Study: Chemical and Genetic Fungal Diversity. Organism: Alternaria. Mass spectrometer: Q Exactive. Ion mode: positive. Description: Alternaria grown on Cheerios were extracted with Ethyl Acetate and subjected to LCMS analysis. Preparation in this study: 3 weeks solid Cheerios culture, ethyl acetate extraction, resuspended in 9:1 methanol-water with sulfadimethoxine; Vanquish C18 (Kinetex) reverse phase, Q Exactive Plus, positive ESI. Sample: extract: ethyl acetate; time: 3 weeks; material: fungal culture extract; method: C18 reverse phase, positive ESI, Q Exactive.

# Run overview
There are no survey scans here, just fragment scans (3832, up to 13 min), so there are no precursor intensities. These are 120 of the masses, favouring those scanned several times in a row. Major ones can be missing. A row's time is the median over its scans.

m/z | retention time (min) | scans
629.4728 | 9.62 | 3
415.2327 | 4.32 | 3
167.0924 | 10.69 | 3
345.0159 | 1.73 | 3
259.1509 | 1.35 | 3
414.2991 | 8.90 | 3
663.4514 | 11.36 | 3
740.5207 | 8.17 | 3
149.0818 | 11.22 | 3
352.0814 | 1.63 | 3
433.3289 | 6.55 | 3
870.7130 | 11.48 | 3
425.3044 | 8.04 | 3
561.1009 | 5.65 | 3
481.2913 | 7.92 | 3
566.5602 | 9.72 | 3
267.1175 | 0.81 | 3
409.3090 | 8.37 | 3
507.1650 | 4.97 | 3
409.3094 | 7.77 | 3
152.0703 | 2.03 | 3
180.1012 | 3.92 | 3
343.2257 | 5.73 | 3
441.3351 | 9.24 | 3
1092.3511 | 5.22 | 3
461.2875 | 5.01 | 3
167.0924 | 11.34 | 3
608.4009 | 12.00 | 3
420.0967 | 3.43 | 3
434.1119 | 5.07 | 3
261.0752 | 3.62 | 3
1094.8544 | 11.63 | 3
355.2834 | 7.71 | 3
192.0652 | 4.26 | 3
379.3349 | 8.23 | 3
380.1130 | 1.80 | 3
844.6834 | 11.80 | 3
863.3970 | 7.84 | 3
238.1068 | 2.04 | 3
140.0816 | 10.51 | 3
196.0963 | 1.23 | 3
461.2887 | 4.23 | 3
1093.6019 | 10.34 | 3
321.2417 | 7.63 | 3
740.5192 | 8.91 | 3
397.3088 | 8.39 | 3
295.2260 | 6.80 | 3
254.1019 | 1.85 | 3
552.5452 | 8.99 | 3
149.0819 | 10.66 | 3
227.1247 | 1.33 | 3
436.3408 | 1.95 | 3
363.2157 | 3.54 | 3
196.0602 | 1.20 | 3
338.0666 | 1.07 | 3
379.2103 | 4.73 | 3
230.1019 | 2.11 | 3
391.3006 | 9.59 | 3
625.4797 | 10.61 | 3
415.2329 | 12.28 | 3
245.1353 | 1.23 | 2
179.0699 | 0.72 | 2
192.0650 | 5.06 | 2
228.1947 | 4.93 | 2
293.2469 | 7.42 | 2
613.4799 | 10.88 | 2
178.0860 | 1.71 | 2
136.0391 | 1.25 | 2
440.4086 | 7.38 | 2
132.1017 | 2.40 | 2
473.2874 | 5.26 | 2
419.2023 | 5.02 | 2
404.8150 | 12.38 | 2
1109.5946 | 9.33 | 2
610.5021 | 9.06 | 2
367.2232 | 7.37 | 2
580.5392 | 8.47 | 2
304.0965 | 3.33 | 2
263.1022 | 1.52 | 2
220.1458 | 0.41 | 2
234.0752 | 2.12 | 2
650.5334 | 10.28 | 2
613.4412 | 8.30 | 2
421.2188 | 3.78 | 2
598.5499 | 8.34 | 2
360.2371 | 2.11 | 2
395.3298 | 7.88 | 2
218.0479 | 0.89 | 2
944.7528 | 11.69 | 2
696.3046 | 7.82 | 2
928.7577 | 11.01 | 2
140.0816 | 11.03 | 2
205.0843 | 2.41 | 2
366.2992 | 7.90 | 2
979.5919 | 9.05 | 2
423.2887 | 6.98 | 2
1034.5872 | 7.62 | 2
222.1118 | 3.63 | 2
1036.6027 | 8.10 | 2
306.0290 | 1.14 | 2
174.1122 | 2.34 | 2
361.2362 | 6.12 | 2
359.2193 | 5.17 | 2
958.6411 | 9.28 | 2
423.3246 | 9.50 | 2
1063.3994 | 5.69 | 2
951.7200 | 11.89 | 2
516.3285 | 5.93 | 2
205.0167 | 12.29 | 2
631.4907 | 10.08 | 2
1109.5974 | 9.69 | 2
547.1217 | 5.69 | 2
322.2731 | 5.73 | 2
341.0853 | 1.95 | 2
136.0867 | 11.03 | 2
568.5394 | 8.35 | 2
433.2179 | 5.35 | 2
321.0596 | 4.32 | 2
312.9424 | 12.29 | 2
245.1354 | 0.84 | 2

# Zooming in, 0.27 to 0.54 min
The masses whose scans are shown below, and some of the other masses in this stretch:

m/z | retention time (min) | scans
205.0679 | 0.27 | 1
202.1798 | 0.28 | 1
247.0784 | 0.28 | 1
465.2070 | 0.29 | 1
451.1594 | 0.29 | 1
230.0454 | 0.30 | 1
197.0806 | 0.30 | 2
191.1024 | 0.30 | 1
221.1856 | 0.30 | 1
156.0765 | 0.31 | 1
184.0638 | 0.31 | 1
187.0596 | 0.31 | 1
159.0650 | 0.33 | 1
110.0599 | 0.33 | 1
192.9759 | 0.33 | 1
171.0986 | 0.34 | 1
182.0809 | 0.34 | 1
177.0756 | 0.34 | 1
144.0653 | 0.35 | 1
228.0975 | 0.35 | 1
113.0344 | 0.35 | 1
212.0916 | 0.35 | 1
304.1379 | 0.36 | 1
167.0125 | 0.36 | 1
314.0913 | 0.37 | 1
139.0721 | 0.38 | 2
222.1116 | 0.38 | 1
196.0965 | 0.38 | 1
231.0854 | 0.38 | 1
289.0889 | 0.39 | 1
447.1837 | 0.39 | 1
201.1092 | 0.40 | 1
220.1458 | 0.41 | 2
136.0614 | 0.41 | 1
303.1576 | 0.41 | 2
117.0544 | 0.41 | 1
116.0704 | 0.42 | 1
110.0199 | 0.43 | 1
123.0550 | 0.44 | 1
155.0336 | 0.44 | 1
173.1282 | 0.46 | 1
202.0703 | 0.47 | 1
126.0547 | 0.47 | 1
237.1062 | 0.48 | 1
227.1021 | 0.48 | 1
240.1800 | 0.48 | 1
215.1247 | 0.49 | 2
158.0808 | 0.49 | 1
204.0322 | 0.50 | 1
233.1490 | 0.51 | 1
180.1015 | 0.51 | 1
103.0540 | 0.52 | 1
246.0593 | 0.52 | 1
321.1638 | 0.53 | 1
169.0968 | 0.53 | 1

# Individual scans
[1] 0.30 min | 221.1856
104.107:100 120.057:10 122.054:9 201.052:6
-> Candidate ion formulas, none certain: C10H25N2O3+ 0.16. Fragments with one fitting formula: 104.107 C5H14NO+.

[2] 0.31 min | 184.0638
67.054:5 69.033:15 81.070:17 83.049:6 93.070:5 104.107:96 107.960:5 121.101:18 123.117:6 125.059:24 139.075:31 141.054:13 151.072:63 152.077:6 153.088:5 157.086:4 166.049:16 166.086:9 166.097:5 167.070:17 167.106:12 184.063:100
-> Tentative composition C5H14NO4S+. This scan alone may not settle the call.

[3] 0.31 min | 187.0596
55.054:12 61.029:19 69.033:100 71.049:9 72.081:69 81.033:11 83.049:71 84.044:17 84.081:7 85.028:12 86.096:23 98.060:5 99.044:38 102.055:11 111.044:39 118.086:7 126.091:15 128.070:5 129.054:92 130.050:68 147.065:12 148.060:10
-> Fragments with one fitting formula: 147.065 C6H11O4+, 130.050 C5H8NO3+, 129.054 C6H9O3+, 111.044 C6H7O2+, 99.044 C5H7O2+, 85.028 C4H5O2+, 84.044 C4H6NO+, 83.049 C5H7O+, 81.033 C5H5O+, 71.049 C4H7O+, 69.033 C4H5O+, 61.029 C2H5O2+, 55.054 C4H7+.

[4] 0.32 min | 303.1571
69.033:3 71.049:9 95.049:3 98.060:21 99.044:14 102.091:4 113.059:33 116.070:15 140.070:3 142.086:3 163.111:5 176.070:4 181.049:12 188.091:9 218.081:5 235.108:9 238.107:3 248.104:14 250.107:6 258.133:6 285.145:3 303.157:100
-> Ion formula C18H23O4+; adduct and structure open. This scan alone may not settle the call. Confidence 0.94.
Peaks: 69.033 = C4H5O+ | 71.049 = C4H7O+ | 95.049 = C6H7O+ | 99.044 = C5H7O2+ | 113.059 = C6H9O2+ | 163.111 = C11H15O+ | 181.049 = C9H9O4+ | 248.104 = C14H16O4+• | 303.157 = C18H23O4+ (precursor)
Candidates for C18H22O4 [M+H]+, with the chance of each: prosolanapyrone III, CC=CC=CCCCCC=Cc1cc(OC)c(C=O)c(=O)o1 (0.16) | Solanapyrone A, COc1cc(C2C(C)C=CC3CCCCC32)oc(=O)c1C=O (0.15) | C=C1CCC(=C(C)C)CC1CC1=C(O)C(=O)C(OC)=CC1=O (0.03) | other (0.66)

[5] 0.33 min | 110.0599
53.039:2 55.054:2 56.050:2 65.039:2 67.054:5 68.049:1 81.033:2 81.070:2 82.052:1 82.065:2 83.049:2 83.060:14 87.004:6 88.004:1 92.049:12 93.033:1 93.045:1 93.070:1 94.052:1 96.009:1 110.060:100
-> C6H8NO+; most likely C6H7NO as [M+H]+. No structure assigned. Confidence 0.93.
Peaks: 53.039 = C4H5+ (loss of C2H3NO) | 55.054 = C4H7+ (loss of C2HNO) | 56.050 = C3H6N+ (loss of C3H2O) | 65.039 = C5H5+ (loss of CH3NO) | 67.054 = C5H7+ (loss of HNCO) | 68.049 = C4H6N+ (loss of C2H2O) | 81.033 = C5H5O+ (loss of CH3N) | 82.065 = C5H8N+ (loss of CO) | 83.049 = C5H7O+ (loss of HCN) | 92.049 = C6H6N+ (loss of H2O) | 93.033 = C6H5O+ (loss of NH3) | 110.060 = C6H8NO+ (precursor)

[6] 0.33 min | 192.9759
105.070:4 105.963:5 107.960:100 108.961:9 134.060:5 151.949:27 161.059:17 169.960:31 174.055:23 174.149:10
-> Likely inorganic or metal-containing ion. This scan alone may not settle the call. Confidence 0.78.

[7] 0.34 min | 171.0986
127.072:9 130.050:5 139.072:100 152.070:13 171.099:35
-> Likely 2-N-(methoxymethyl)-1,3,5-triazine-2,4,6-triamine, COCNc1nc(N)nc(N)n1 (C5H10N6O, [M+H]+). Confidence 0.73.
Candidates for C5H10N6O [M+H]+, with the chance of each: 2-N-(methoxymethyl)-1,3,5-triazine-2,4,6-triamine, COCNc1nc(N)nc(N)n1 (0.73) | other (0.27)

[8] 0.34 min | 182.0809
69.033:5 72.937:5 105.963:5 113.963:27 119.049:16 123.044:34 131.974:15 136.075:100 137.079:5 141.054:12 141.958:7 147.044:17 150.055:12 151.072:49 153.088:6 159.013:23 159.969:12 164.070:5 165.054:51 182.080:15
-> [M+H]+ of C9H11NO3; best candidate, uncertain: Tyrosine, NC(Cc1ccc(O)cc1)C(=O)O. Confidence 0.65.
Peaks: 69.033 = C4H5O+ | 119.049 = C8H7O+ (loss of CH5NO2) | 123.044 = C7H7O2+ (loss of C2H5NO) | 136.075 = C8H10NO+ (loss of CH2O2) | 141.054 = C7H9O3+ (loss of C2H3N) | 147.044 = C9H7O2+ (loss of H2O + NH3) | 150.055 = C8H8NO2+ (loss of CH4O) | 164.070 = C9H10NO2+ (loss of H2O) | 165.054 = C9H9O3+ (loss of NH3) | 182.080 = C9H12NO3+ (precursor)
Candidates for C9H11NO3 [M+H]+, with the chance of each: Tyrosine, NC(Cc1ccc(O)cc1)C(=O)O (0.65) | other (0.35)

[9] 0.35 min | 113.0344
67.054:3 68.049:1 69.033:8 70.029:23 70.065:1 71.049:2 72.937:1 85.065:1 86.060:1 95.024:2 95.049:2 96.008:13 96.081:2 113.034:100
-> Likely Uracil, O=c1cc[nH]c(=O)[nH]1 (C4H4N2O2, [M+H]+). Confidence 0.78.
Peaks: 70.029 = C3H4NO+ (loss of HNCO) | 95.024 = C4H3N2O+ (loss of H2O) | 96.008 = C4H2NO2+ (loss of NH3) | 113.034 = C4H5N2O2+ (precursor)
Candidates for C4H4N2O2 [M+H]+, with the chance of each: Uracil, O=c1cc[nH]c(=O)[nH]1 (0.78) | other (0.22)

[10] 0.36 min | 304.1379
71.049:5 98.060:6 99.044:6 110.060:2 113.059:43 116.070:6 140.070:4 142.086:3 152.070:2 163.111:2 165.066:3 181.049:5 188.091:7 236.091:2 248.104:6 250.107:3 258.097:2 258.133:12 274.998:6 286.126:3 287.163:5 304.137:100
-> Formula C13H21NO7 ([M+H]+), rings plus double bonds: 4. No structure assigned.
Peaks: 71.049 = C4H7O+ | 98.060 = C5H8NO+ | 99.044 = C5H7O2+ | 110.060 = C6H8NO+ | 113.059 = C6H9O2+ | 116.070 = C5H10NO2+ | 140.070 = C7H10NO2+ | 142.086 = C7H12NO2+ | 152.070 = C8H10NO2+ | 163.111 = C11H15O+ | 188.091 = C8H14NO4+ | 236.091 = C12H14NO4+ | 250.107 = C13H16NO4+ (loss of 3 H2O) | 258.097 = C11H16NO6+ (loss of C2H6O) | 258.133 = C12H20NO5+ (loss of CH2O2) | 304.137 = C13H22NO7+ (precursor)

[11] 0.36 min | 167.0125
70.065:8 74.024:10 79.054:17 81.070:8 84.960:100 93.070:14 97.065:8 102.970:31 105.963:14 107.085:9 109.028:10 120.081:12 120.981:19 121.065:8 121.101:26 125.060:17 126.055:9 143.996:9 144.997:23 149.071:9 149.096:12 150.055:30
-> Likely inorganic or metal-containing ion. This scan alone may not settle the call. Confidence 0.78.

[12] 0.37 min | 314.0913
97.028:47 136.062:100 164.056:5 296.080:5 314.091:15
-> Putatively 5'-Deoxy-5'-(methylsulfinyl)adenosine (C11H15N5O4S, [M+H]+): CS(=O)CC1OC(n2cnc3c(N)ncnc32)C(O)C1O.
Peaks: 97.028 = C5H5O2+ | 136.062 = C5H6N5+ protonated adenine | 164.056 = C6H6N5O+ | 314.091 = C11H16N5O4S+ (precursor)

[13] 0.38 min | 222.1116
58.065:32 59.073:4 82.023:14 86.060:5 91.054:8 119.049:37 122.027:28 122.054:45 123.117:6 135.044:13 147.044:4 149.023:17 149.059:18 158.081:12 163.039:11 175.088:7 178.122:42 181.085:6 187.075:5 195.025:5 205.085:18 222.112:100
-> Ion formula C12H16NO3+; adduct and structure open. Confidence 1.00.
Peaks: 91.054 = C7H7+ | 119.049 = C8H7O+ | 123.117 = C9H15+ (loss of C3HNO3) | 135.044 = C8H7O2+ (loss of C4H9NO) | 147.044 = C9H7O2+ (loss of C3H9NO) | 149.023 = C8H5O3+ (loss of C4H11N) | 149.059 = C9H9O2+ (loss of C3H7NO) | 158.081 = C7H12NO3+ (loss of C5H4) | 163.039 = C9H7O3+ (loss of C3H9N) | 178.122 = C11H16NO+ (loss of CO2) | 181.085 = C10H13O3+ (loss of C2H3N) | 187.075 = C12H11O2+ (loss of H2O + NH3) | 205.085 = C12H13O3+ (loss of NH3) | 222.112 = C12H16NO3+ (precursor)

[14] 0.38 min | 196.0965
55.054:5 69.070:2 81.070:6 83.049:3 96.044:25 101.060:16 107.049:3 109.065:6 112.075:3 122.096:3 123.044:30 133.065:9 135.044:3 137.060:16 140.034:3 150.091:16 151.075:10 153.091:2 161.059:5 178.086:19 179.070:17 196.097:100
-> Ion formula C10H14NO3+; adduct and structure open. Confidence 1.00.
Peaks: 55.054 = C4H7+ | 69.070 = C5H9+ | 81.070 = C6H9+ | 83.049 = C5H7O+ | 96.044 = C5H6NO+ | 101.060 = C5H9O2+ (loss of C5H5NO) | 107.049 = C7H7O+ (loss of C3H7NO2) | 109.065 = C7H9O+ (loss of C3H5NO2) | 112.075 = C6H10NO+ (loss of C4H4O2) | 122.096 = C8H12N+ (loss of C2H2O3) | 123.044 = C7H7O2+ (loss of C3H7NO) | 133.065 = C9H9O+ (loss of CH5NO2) | 135.044 = C8H7O2+ (loss of C2H7NO) | 137.060 = C8H9O2+ (loss of C2H5NO) | 140.034 = C6H6NO3+ (loss of C4H8) | 150.091 = C9H12NO+ (loss of CH2O2) | 151.075 = C9H11O2+ (loss of CH3NO) | 153.091 = C9H13O2+ (loss of HNCO) | 161.059 = C10H9O2+ (loss of H2O + NH3) | 178.086 = C10H12NO2+ (loss of H2O) | 179.070 = C10H11O3+ (loss of NH3) | 196.097 = C10H14NO3+ (precursor)
Candidates for C10H13NO3 [M+H]+, with the chance of each: Metyrosine, CC(N)(Cc1ccc(O)cc1)C(=O)O (0.47) | other (0.53)

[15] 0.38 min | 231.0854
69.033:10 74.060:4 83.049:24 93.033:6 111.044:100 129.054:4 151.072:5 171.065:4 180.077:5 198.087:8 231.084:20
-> C10H15O6+; most likely C10H14O6 as [M+H]+. No structure assigned. Confidence 0.74.
Peaks: 69.033 = C4H5O+ | 83.049 = C5H7O+ | 93.033 = C6H5O+ | 111.044 = C6H7O2+ | 129.054 = C6H9O3+ | 171.065 = C8H11O4+ (loss of C2H4O2) | 231.084 = C10H15O6+ (precursor)
Candidates for C10H14O6 [M+H]+, with the chance of each: CC(=O)OC1COC2C(OC(C)=O)COC12 (0.26) | CC(=O)OCC1OC(O)C=CC1OC(C)=O (0.07) | CC(=O)OC1CC2OCC(O2)C1OC(C)=O (0.07) | CC(=O)OC1CC(OC(C)=O)C2OCC1O2 (0.06) | CC(=O)OC1COC2COC1C2OC(C)=O (0.03) | other (0.51)

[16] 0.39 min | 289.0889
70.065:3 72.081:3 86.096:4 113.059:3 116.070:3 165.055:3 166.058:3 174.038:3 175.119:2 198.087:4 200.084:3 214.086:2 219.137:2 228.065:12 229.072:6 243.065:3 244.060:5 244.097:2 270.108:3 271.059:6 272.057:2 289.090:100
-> Fragments with one fitting formula: 116.070 C5H10NO2+, 113.059 C6H9O2+, 86.096 C5H12N+, 72.081 C4H10N+, 70.065 C4H8N+.

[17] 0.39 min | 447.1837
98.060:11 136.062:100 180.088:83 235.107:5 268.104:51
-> Fragments with one fitting formula: 136.062 C5H6N5+, 98.060 C5H8NO+.

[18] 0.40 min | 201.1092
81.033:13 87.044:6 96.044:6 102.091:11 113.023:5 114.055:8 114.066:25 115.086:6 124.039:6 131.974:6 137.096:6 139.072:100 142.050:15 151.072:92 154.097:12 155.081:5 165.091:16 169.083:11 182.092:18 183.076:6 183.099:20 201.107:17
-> C6H13N6O2+; most likely C6H12N6O2 as [M+H]+. No structure assigned. This scan alone may not settle the call. Confidence 0.76.
Peaks: 114.066 = C4H8N3O+ (loss of C2H5N3O) | 183.099 = C6H11N6O+ (loss of H2O) | 201.107 = C6H13N6O2+ (precursor)
Candidates for C6H12N6O2 [M+H]+, with the chance of each: COCNc1nc(N)nc(NCO)n1 (0.17) | other (0.83)

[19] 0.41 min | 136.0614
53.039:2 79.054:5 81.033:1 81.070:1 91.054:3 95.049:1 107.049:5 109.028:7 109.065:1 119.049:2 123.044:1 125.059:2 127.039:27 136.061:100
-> Tentative composition C5H6N5+.

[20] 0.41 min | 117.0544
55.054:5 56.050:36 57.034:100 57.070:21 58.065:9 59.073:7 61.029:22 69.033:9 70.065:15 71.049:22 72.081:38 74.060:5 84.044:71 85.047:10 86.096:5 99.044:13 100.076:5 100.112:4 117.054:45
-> Losses from the precursor: H2O to 99.044, CH2O2 to 71.049, C2H4O2 to 57.034. Fragments with one fitting formula: 99.044 C5H7O2+, 71.049 C4H7O+, 69.033 C4H5O+, 61.029 C2H5O2+, 57.070 C4H9+, 57.034 C3H5O+, 56.050 C3H6N+.

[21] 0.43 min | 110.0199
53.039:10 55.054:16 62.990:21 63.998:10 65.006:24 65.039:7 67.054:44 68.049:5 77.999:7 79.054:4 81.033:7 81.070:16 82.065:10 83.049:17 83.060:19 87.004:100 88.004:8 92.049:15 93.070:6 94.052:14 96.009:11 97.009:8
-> Fragments with one fitting formula: 65.039 C5H5+.

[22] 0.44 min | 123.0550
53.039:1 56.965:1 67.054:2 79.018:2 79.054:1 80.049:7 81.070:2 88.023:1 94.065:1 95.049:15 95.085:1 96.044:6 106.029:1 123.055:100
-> Ion formula C6H7N2O+; adduct and structure open.

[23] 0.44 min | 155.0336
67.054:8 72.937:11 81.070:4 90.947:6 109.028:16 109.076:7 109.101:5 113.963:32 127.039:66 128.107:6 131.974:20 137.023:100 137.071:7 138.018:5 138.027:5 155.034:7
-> C7H7O4+; most likely C7H6O4 as [M+H]+. No structure assigned. Confidence 0.87.
Peaks: 67.054 = C5H7+ (loss of C2O4) | 109.028 = C6H5O2+ (loss of CH2O2) | 127.039 = C6H7O3+ (loss of CO) | 137.023 = C7H5O3+ (loss of H2O) | 155.034 = C7H7O4+ (precursor)

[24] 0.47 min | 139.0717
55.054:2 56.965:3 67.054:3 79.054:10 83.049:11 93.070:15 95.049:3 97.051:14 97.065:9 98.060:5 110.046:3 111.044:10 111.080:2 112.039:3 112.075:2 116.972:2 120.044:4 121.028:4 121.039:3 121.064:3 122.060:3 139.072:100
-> Tentative composition C4H7N6+. This scan alone may not settle the call.

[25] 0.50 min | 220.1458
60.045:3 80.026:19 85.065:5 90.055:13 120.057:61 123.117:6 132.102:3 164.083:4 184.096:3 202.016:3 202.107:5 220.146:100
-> C11H23ClNO+; most likely C11H22ClNO as [M+H]+. No structure assigned. Confidence 0.78.
Peaks: 60.045 = C2H6NO+ | 80.026 = C2H7ClN+ | 85.065 = C5H9O+ | 120.057 = C5H11ClN+ | 123.117 = C9H15+ | 164.083 = C7H15ClNO+ (loss of C4H8) | 220.146 = C11H23ClNO+ (precursor)
Candidates for C11H22ClNO [M+H]+, with the chance of each: CC1(C)CC(O)CC(C)(C)N1CCCl (in silico) (0.18) | other (0.82)

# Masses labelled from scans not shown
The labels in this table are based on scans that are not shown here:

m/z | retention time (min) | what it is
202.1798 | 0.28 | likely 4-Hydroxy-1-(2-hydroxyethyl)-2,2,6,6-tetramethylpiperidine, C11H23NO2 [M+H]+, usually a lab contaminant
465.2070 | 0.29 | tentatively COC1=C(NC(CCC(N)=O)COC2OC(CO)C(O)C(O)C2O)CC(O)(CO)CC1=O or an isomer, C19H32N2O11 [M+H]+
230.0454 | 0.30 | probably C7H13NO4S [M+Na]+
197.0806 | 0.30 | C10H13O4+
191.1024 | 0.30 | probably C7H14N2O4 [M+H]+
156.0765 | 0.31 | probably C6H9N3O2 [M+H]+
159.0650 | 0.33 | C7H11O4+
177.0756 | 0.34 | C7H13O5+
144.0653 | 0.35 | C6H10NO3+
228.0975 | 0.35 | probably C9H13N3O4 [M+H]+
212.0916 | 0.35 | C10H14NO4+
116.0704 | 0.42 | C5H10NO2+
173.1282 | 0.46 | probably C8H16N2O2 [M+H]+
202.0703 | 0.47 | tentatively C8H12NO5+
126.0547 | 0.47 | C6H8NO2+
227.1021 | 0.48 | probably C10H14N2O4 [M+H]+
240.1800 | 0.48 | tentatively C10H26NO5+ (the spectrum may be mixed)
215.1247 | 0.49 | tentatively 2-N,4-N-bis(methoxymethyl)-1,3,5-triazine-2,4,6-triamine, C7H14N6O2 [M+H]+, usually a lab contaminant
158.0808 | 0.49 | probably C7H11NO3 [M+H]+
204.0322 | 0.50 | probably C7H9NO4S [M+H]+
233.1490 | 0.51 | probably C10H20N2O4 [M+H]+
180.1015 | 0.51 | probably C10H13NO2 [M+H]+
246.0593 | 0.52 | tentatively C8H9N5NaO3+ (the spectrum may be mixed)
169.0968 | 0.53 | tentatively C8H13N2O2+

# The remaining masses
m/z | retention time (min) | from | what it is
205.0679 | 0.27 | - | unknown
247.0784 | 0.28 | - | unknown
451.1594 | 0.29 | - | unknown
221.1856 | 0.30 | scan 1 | unknown
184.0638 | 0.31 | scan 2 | tentatively C5H14NO4S+
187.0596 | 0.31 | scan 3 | unknown
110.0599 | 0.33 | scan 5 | probably C6H7NO [M+H]+
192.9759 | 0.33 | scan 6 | probably an inorganic or metal-containing ion
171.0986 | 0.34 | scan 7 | likely 2-N-(methoxymethyl)-1,3,5-triazine-2,4,6-triamine, C5H10N6O [M+H]+
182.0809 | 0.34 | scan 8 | tentatively Tyrosine, C9H11NO3 [M+H]+
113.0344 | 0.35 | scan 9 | likely Uracil, C4H4N2O2 [M+H]+
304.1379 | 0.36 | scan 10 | probably C13H21NO7 [M+H]+
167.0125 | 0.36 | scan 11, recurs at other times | probably an inorganic or metal-containing ion (perhaps background, or a peak's tail)
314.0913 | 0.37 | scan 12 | putatively 5'-Deoxy-5'-(methylsulfinyl)adenosine, C11H15N5O4S [M+H]+
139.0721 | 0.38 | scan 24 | tentatively C4H7N6+
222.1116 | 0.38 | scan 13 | C12H16NO3+
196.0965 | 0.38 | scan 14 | C10H14NO3+
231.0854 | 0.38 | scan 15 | probably C10H14O6 [M+H]+
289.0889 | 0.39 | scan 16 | unknown
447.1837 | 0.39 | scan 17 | unknown
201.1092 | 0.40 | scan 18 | probably C6H12N6O2 [M+H]+
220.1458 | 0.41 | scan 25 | probably C11H22ClNO [M+H]+
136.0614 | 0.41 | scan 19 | tentatively C5H6N5+
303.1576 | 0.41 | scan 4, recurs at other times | probably C18H23O4+ (perhaps background, or a peak's tail)
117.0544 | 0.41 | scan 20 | unknown
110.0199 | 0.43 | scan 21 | unknown
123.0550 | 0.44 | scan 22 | probably C6H7N2O+
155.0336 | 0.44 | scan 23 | probably C7H6O4 [M+H]+
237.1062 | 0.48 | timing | probably [M+Na]+ of the molecule that gives 215.1247 (C7H14N6O2), usually a lab contaminant
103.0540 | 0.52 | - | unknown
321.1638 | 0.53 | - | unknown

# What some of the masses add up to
- At 0.49 min, 2 masses probably come from one molecule, tentatively 2-N,4-N-bis(methoxymethyl)-1,3,5-triazine-2,4,6-triamine (C7H14N6O2), usually a lab contaminant: 215.1247 [M+H]+ and 237.1062 [M+Na]+.